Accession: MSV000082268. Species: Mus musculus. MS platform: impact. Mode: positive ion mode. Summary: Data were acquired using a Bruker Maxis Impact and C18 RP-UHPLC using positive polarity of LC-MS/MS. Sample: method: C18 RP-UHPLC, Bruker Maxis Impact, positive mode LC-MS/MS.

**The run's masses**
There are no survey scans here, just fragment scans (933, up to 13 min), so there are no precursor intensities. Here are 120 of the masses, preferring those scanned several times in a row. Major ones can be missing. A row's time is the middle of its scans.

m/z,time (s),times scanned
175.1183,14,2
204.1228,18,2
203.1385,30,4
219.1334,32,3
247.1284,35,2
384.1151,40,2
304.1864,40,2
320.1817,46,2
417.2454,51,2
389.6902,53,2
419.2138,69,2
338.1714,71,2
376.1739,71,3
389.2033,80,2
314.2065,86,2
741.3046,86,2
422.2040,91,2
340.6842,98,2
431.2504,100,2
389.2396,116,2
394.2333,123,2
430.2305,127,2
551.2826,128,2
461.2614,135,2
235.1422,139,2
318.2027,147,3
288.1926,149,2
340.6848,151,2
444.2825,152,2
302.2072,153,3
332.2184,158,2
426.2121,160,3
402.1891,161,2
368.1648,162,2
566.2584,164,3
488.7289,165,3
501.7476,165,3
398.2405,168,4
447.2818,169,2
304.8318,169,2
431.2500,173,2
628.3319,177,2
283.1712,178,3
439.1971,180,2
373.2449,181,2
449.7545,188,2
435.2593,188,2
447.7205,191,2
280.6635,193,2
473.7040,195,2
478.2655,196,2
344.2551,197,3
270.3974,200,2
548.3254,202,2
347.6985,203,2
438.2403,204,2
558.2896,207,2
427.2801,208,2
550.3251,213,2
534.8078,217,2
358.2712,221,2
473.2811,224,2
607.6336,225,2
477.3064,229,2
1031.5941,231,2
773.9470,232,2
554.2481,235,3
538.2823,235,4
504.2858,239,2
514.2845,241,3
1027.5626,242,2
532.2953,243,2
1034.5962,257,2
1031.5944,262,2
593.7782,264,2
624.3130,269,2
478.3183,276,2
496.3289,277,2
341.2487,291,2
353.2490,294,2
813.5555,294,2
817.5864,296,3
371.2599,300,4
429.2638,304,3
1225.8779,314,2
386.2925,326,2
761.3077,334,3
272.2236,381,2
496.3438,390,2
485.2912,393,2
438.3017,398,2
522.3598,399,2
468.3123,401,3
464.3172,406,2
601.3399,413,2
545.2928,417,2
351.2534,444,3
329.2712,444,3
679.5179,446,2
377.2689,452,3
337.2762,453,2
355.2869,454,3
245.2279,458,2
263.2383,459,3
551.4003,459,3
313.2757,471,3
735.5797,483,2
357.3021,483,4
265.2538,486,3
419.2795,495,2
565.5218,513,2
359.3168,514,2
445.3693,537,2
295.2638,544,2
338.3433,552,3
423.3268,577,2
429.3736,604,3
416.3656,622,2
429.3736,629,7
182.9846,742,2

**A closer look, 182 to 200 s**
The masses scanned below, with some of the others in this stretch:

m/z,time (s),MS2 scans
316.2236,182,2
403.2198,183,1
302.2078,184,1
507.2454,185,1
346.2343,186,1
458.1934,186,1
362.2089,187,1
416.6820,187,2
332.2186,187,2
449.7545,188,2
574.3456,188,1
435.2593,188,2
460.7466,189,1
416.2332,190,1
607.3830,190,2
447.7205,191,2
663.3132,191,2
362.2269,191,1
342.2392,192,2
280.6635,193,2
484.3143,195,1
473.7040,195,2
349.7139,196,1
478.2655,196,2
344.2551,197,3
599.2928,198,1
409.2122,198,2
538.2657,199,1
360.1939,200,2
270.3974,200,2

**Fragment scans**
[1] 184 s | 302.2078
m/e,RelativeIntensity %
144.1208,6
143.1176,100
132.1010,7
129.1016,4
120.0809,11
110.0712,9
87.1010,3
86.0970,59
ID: Level 3: related to the [M+H]+ ion of ValylIsoleucine, CCC(C)C(NC(=O)C(N)C(C)C)C(=O)O, with +C3H5NO (+71.0371 Da). That gives C14H27N3O4 ([M+H]+). The link is tentative.
Peak formulas, by exact mass: 143.1176 C7H15N2O+ | 132.1010 C6H14NO2+ | 129.1016 C6H13N2O+ | 86.0970 C5H12N+

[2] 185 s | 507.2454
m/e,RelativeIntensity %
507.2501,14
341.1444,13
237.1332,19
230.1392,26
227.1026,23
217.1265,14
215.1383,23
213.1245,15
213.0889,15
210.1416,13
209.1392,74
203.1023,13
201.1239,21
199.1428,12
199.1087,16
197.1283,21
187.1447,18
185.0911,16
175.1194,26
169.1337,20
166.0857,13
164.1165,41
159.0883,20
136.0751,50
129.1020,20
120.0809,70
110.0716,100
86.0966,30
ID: Low-mass fragments fit 86.0966 C5H12N+. Often a marker: 86.0966 (leucine or isoleucine immonium); isomers are possible. No formula scored well. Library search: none.

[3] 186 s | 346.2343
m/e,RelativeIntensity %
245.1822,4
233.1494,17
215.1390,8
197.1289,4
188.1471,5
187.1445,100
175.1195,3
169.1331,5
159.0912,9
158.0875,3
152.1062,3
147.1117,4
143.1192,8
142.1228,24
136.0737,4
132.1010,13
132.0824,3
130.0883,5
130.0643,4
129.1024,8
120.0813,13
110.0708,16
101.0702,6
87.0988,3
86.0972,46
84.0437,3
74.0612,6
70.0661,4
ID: Ion C16H32N3O5+, likely [M+H]+ of C16H31N3O5; structure open. Class: Polypeptides.
Ranked candidates for C16H31N3O5 [M+H]+: Thr-Ile-Leu, CCC(C)C(NC(=O)C(N)C(C)O)C(=O)NC(CC(C)C)C(=O)O: 10% | Thr-Ile-Ile, CCC(C)C(NC(=O)C(NC(=O)C(N)C(C)O)C(C)CC)C(=O)O: 8% | Thr-Leu-Ile, CCC(C)C(NC(=O)C(CC(C)C)NC(=O)C(N)C(C)O)C(=O)O: 5% | Thr-Leu-Leu, CC(C)CC(NC(=O)C(CC(C)C)NC(=O)C(N)C(C)O)C(=O)O: 4% | none of these: 73%
Peak formulas, by exact mass: 233.1494 C10H21N2O4+ | 215.1390 C10H19N2O3+ | 197.1289 C10H17N2O2+ | 187.1445 C9H19N2O2+ | 169.1331 C9H17N2O+ | 159.0912 C10H11N2+ | 143.1192 C7H15N2O+ | 142.1228 C8H16NO+ | 132.1010 C6H14NO2+ | 130.0643 C9H8N+ | 129.1024 C6H13N2O+ | 110.0708 C5H8N3+ | 101.0702 C4H9N2O+ | 86.0972 C5H12N+ | 74.0612 C3H8NO+ | 70.0661 C4H8N+

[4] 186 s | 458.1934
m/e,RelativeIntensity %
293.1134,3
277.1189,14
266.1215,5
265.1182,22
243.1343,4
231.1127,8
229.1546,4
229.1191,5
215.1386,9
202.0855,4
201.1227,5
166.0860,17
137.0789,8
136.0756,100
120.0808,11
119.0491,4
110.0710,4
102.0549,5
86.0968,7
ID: Tentatively Tyr-Glu-Phe, NC(Cc1ccc(O)cc1)C(=O)NC(CCC(=O)O)C(=O)NC(Cc1ccccc1)C(=O)O or a related isomer (C23H27N3O7, [M+H]+).
Peak formulas, by exact mass: 277.1189 C14H17N2O4+ | 265.1182 C13H17N2O4+ | 231.1127 C13H15N2O2+ | 229.1191 C10H17N2O4+ | 215.1386 C10H19N2O3+ | 201.1227 C9H17N2O3+ | 166.0860 C9H12NO2+ | 136.0756 C8H10NO+ | 119.0491 C8H7O+ | 110.0710 C5H8N3+ | 102.0549 C4H8NO2+ | 86.0968 C5H12N+

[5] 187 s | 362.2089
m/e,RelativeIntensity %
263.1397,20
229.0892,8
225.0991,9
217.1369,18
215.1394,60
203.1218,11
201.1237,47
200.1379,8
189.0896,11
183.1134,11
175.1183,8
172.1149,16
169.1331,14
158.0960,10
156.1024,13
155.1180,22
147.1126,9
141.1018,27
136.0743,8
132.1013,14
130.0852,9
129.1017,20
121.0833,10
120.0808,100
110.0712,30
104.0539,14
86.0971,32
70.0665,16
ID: Tentative composition C19H28N3O4+. This spectrum alone may not be enough to confirm it.
Ranked candidates for C19H27N3O4 [M+H]+: Phe-Pro-Val, CC(C)C(NC(=O)C1CCCN1C(=O)C(N)Cc1ccccc1)C(=O)O: 27% | none of these: 73%
Peak formulas, by exact mass: 263.1397 C14H19N2O3+ | 215.1394 C10H19N2O3+ | 201.1237 C9H17N2O3+ | 183.1134 C9H15N2O2+ | 169.1331 C9H17N2O+ | 158.0960 C11H12N+ | 156.1024 C8H14NO2+ | 155.1180 C8H15N2O+ | 147.1126 C6H15N2O2+ | 141.1018 C7H13N2O+ | 132.1013 C6H14NO2+ | 130.0852 C6H12NO2+ | 129.1017 C6H13N2O+ | 110.0712 C5H8N3+ | 86.0971 C5H12N+ | 70.0665 C4H8N+

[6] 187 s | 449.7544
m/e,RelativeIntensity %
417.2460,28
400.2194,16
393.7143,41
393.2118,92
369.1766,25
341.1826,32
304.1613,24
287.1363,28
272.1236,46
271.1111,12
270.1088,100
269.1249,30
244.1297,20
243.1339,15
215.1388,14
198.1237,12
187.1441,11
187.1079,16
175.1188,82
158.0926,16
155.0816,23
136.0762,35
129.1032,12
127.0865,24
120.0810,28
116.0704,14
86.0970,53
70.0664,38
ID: Low-mass fragments fit 116.0704 C5H10NO2+, 86.0970 C5H12N+, 70.0664 C4H8N+. Often a marker: 86.0970 (leucine or isoleucine immonium), 70.0664 (proline immonium); isomers are possible. No formula scored well. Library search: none.

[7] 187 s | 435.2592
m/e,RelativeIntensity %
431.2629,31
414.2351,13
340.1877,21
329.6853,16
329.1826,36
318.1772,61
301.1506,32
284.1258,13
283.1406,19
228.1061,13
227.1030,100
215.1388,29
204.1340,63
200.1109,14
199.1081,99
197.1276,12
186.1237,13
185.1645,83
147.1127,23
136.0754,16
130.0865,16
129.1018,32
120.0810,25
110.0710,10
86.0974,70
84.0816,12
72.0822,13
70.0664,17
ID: Low-mass fragments fit 86.0974 C5H12N+, 84.0816 C5H10N+, 72.0822 C4H10N+, 70.0664 C4H8N+. Often a marker: 86.0974 (leucine or isoleucine immonium), 70.0664 (proline immonium); isomers are possible. No formula scored well. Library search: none.

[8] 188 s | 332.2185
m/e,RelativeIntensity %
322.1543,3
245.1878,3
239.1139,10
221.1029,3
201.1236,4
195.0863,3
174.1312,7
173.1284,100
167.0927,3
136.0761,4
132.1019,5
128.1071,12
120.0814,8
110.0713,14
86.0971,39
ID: Ion C15H30N3O5+, likely [M+H]+ of C15H29N3O5; structure open. Class: Carboxylic acids and derivatives.
Ranked candidates for C15H29N3O5 [M+H]+: Ser-Ile-Ile, CCC(C)C(NC(=O)C(NC(=O)C(N)CO)C(C)CC)C(=O)O: 16% | Ser-Ile-Leu, CCC(C)C(NC(=O)C(N)CO)C(=O)NC(CC(C)C)C(=O)O: 10% | Ser-Leu-Leu, CC(C)CC(NC(=O)C(CC(C)C)NC(=O)C(N)CO)C(=O)O: 4% | Ser-Leu-Ile, CCC(C)C(NC(=O)C(CC(C)C)NC(=O)C(N)CO)C(=O)O: 4% | none of these: 66%
Peak formulas, by exact mass: 201.1236 C9H17N2O3+ | 173.1284 C8H17N2O2+ | 136.0761 C8H10NO+ | 132.1019 C6H14NO2+ | 128.1071 C7H14NO+ | 110.0713 C5H8N3+ | 86.0971 C5H12N+

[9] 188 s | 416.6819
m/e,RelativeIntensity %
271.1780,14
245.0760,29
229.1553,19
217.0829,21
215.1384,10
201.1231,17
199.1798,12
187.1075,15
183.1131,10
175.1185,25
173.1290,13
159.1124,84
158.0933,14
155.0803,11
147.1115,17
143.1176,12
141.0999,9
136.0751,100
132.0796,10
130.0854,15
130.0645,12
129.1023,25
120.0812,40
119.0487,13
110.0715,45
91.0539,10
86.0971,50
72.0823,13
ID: Low-mass fragments fit 86.0971 C5H12N+, 72.0823 C4H10N+. Often a marker: 86.0971 (leucine or isoleucine immonium); isomers are possible. No formula scored well. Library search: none.

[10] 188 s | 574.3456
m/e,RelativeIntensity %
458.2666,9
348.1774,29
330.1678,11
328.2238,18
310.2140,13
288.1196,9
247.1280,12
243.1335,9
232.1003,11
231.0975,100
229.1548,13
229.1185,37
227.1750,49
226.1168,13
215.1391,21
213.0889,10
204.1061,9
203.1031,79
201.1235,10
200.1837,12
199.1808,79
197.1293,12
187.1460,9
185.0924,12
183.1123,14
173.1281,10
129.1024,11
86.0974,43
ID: Ion C26H48N5O9+, likely [M+H]+ of C26H47N5O9; structure open.
Peak formulas, by exact mass: 458.2666 C25H36N3O5+ | 348.1774 C14H26N3O7+ | 330.1678 C14H24N3O6+ | 328.2238 C16H30N3O4+ | 310.2140 C16H28N3O3+ | 288.1196 C11H18N3O6+ | 243.1335 C11H19N2O4+ | 231.0975 C9H15N2O5+ | 229.1548 C11H21N2O3+ | 229.1185 C10H17N2O4+ | 227.1750 C12H23N2O2+ | 215.1391 C10H19N2O3+ | 213.0889 C9H13N2O4+ | 203.1031 C8H15N2O4+ | 201.1235 C9H17N2O3+ | 199.1808 C11H23N2O+ | 197.1293 C10H17N2O2+ | 187.1460 C9H19N2O2+ | 185.0924 C8H13N2O3+ | 183.1123 C9H15N2O2+ | 173.1281 C8H17N2O2+ | 129.1024 C6H13N2O+ | 86.0974 C5H12N+

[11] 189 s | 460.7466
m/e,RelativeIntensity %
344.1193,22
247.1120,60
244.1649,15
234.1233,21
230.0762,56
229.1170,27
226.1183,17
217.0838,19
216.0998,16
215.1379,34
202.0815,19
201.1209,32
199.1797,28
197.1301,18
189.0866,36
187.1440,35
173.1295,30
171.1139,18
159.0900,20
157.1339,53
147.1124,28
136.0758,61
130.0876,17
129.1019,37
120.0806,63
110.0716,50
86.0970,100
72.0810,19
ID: Low-mass fragments fit 147.1124 C6H15N2O2+, 130.0876 C6H12NO2+, 86.0970 C5H12N+, 72.0810 C4H10N+. Often a marker: 86.0970 (leucine or isoleucine immonium); isomers are possible. No formula scored well. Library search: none.

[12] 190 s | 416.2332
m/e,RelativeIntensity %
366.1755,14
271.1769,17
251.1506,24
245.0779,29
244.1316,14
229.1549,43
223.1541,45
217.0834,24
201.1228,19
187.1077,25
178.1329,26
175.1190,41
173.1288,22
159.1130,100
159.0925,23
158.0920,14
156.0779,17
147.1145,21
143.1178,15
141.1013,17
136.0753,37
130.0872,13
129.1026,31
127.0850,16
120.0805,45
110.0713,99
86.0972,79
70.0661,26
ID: Tentative composition C20H34NO8+. A better scan would help confirm this.

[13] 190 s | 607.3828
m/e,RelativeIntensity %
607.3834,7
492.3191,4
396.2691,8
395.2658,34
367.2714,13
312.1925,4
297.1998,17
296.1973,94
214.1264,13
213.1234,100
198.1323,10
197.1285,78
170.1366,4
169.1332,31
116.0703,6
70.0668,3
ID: Tentatively CC(C)C(NC(=O)C1CCCN1)C(=O)NC(C(=O)NC(C(=O)N1CCCC1C(=O)N1CCCC1C(=O)O)C(C)C)C(C)C or a related isomer (C30H50N6O7, [M+H]+). Class: Polypeptides.
Peak formulas, by exact mass: 607.3834 C30H51N6O7+ precursor | 312.1925 C15H26N3O4+ | 296.1973 C15H26N3O3+ | 213.1234 C10H17N2O3+ | 197.1285 C10H17N2O2+ | 169.1332 C9H17N2O+ | 116.0703 C5H10NO2+

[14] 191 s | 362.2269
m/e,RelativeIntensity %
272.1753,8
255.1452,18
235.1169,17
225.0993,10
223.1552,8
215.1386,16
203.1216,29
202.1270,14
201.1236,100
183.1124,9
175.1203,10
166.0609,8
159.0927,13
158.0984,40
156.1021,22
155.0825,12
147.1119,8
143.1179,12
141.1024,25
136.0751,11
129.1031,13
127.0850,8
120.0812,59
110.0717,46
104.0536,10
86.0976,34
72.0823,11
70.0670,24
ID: Low-mass fragments fit 147.1119 C6H15N2O2+, 86.0976 C5H12N+, 72.0823 C4H10N+. Often a marker: 86.0976 (leucine or isoleucine immonium); isomers are possible. No formula scored well. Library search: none.

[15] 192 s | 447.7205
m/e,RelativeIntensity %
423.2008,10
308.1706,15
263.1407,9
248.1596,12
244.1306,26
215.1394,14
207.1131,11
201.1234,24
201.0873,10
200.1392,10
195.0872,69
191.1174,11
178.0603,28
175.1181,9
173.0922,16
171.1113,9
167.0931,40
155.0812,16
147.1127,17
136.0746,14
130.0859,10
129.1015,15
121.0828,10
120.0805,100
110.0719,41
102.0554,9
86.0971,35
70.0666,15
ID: Low-mass fragments fit 102.0554 C4H8NO2+, 86.0971 C5H12N+, 70.0666 C4H8N+. Often a marker: 86.0971 (leucine or isoleucine immonium); isomers are possible. No formula scored well. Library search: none.

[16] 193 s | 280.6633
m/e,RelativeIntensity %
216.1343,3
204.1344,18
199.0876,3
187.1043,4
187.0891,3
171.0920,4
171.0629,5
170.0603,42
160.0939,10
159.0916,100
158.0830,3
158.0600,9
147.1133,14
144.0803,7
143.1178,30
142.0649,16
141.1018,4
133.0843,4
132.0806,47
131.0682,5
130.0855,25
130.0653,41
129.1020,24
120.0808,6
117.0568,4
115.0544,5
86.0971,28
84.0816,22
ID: No formula scored well. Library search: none.

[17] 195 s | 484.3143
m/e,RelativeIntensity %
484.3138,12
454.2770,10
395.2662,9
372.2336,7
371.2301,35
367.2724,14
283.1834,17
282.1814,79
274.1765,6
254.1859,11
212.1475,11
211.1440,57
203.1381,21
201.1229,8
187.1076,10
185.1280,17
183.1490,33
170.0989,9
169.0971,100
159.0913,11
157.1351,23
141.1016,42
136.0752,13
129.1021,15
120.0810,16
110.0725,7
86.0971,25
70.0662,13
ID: Ion C23H42N5O6+, likely [M+H]+ of C23H41N5O6; structure open. Class: Polypeptides.
Peak formulas, by exact mass: 484.3138 C23H42N5O6+ precursor | 395.2662 C20H35N4O4+ | 371.2301 C17H31N4O5+ | 367.2724 C19H35N4O3+ | 282.1814 C14H24N3O3+ | 274.1765 C12H24N3O4+ | 254.1859 C13H24N3O2+ | 211.1440 C11H19N2O2+ | 201.1229 C9H17N2O3+ | 187.1076 C8H15N2O3+ | 185.1280 C9H17N2O2+ | 183.1490 C10H19N2O+ | 169.0971 C8H13N2O2+ | 159.0913 C10H11N2+ | 157.1351 C8H17N2O+ | 136.0752 C8H10NO+ | 129.1021 C6H13N2O+ | 110.0725 C5H8N3+ | 86.0971 C5H12N+ | 70.0662 C4H8N+

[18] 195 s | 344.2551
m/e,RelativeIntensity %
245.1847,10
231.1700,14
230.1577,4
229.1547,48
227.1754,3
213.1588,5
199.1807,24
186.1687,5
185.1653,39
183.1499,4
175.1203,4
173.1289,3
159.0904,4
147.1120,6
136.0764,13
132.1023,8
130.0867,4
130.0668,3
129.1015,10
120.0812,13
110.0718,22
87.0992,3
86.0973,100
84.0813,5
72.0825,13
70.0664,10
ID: Ion C17H34N3O4+, likely [M+H]+ of C17H33N3O4; structure open.
Peak formulas, by exact mass: 245.1847 C12H25N2O3+ | 231.1700 C11H23N2O3+ | 229.1547 C11H21N2O3+ | 213.1588 C11H21N2O2+ | 199.1807 C11H23N2O+ | 185.1653 C10H21N2O+ | 183.1499 C10H19N2O+ | 147.1120 C6H15N2O2+ | 136.0764 C8H10NO+ | 132.1023 C6H14NO2+ | 130.0867 C6H12NO2+ | 129.1015 C6H13N2O+ | 110.0718 C5H8N3+ | 86.0973 C5H12N+ | 84.0813 C5H10N+ | 70.0664 C4H8N+

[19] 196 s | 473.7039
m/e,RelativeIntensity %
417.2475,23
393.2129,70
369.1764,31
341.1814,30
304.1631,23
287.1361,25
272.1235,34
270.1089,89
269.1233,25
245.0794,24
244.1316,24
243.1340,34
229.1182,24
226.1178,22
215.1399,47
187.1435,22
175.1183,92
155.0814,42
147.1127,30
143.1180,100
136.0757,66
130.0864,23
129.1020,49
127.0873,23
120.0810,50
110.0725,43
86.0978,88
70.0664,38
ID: Low-mass fragments fit 86.0978 C5H12N+, 70.0664 C4H8N+. Often a marker: 86.0978 (leucine or isoleucine immonium), 70.0664 (proline immonium); isomers are possible. No formula scored well. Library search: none.

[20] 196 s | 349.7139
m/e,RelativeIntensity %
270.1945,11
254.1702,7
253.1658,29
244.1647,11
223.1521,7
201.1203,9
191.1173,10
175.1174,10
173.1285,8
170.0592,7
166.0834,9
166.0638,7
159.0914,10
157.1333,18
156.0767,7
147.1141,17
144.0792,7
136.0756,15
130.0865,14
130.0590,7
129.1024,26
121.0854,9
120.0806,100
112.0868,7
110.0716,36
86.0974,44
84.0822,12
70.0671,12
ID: Low-mass fragments fit 86.0974 C5H12N+, 84.0822 C5H10N+. Often a marker: 86.0974 (leucine or isoleucine immonium); isomers are possible. No formula scored well. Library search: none.

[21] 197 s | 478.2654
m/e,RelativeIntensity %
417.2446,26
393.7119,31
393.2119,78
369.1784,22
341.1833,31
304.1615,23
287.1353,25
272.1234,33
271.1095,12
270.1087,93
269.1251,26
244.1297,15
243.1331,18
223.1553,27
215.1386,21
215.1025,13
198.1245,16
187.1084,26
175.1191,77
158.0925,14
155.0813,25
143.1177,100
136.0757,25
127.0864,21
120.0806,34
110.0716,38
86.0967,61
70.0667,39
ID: Tentative composition C21H37N5NaO6+. Another ion of the same compound would help confirm this.
Peak formulas, by exact mass: 417.2446 C20H34N4NaO4+ | 175.1191 C6H15N4O2+ | 158.0925 C6H12N3O2+ | 155.0813 C7H11N2O2+ | 143.1177 C7H15N2O+ | 136.0757 C8H10NO+ | 127.0864 C6H11N2O+ | 110.0716 C5H8N3+ | 86.0967 C5H12N+ | 70.0667 C4H8N+

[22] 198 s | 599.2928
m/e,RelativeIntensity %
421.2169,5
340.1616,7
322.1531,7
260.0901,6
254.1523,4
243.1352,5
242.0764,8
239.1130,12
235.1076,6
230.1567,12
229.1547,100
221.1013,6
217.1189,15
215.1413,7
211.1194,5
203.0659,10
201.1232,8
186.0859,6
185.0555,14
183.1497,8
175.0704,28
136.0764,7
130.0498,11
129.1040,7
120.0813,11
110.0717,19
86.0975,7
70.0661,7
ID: Low-mass fragments fit 129.1040 C6H13N2O+, 86.0975 C5H12N+, 70.0661 C4H8N+. No formula scored well. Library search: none.

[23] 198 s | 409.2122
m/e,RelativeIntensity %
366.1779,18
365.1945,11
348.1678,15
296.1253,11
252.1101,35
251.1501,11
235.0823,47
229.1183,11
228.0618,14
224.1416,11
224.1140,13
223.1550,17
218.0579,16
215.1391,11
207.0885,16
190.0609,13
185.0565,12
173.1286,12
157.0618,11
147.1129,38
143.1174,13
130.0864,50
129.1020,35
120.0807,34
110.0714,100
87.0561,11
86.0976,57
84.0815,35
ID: Low-mass fragments fit 87.0561 C3H7N2O+, 86.0976 C5H12N+, 84.0815 C5H10N+. Often a marker: 86.0976 (leucine or isoleucine immonium), 84.0815 (lysine or pipecolate immonium); isomers are possible. No formula scored well. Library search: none.

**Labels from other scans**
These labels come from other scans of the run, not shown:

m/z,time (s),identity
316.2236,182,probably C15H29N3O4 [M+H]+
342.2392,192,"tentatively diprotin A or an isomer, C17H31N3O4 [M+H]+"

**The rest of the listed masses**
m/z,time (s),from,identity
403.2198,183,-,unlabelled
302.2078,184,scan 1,probably C14H27N3O4 [M+H]+
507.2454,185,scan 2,unlabelled
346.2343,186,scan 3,probably C16H31N3O5 [M+H]+
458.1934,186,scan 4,"tentatively Tyr-Glu-Phe or an isomer, C23H27N3O7 [M+H]+"
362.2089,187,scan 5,tentatively C19H28N3O4+
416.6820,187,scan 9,unlabelled
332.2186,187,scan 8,probably C15H29N3O5 [M+H]+
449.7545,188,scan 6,unlabelled
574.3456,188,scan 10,probably C26H47N5O9 [M+H]+
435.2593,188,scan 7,unlabelled
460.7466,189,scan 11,unlabelled
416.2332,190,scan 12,tentatively C20H34NO8+
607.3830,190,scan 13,"tentatively CC(C)C(NC(=O)C1CCCN1)C(=O)NC(C(=O)NC(C(=O)N1CCCC1C(=O)N1CCCC1C(=O)O)C(C)C)C(C)C or an isomer, C30H50N6O7 [M+H]+"
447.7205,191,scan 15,unlabelled
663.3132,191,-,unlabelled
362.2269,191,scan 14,unlabelled
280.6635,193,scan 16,unlabelled
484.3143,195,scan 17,probably C23H41N5O6 [M+H]+
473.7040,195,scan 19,unlabelled
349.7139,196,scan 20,unlabelled
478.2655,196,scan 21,tentatively C21H37N5NaO6+
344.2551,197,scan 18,probably C17H33N3O4 [M+H]+
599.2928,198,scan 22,unlabelled
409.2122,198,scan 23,unlabelled
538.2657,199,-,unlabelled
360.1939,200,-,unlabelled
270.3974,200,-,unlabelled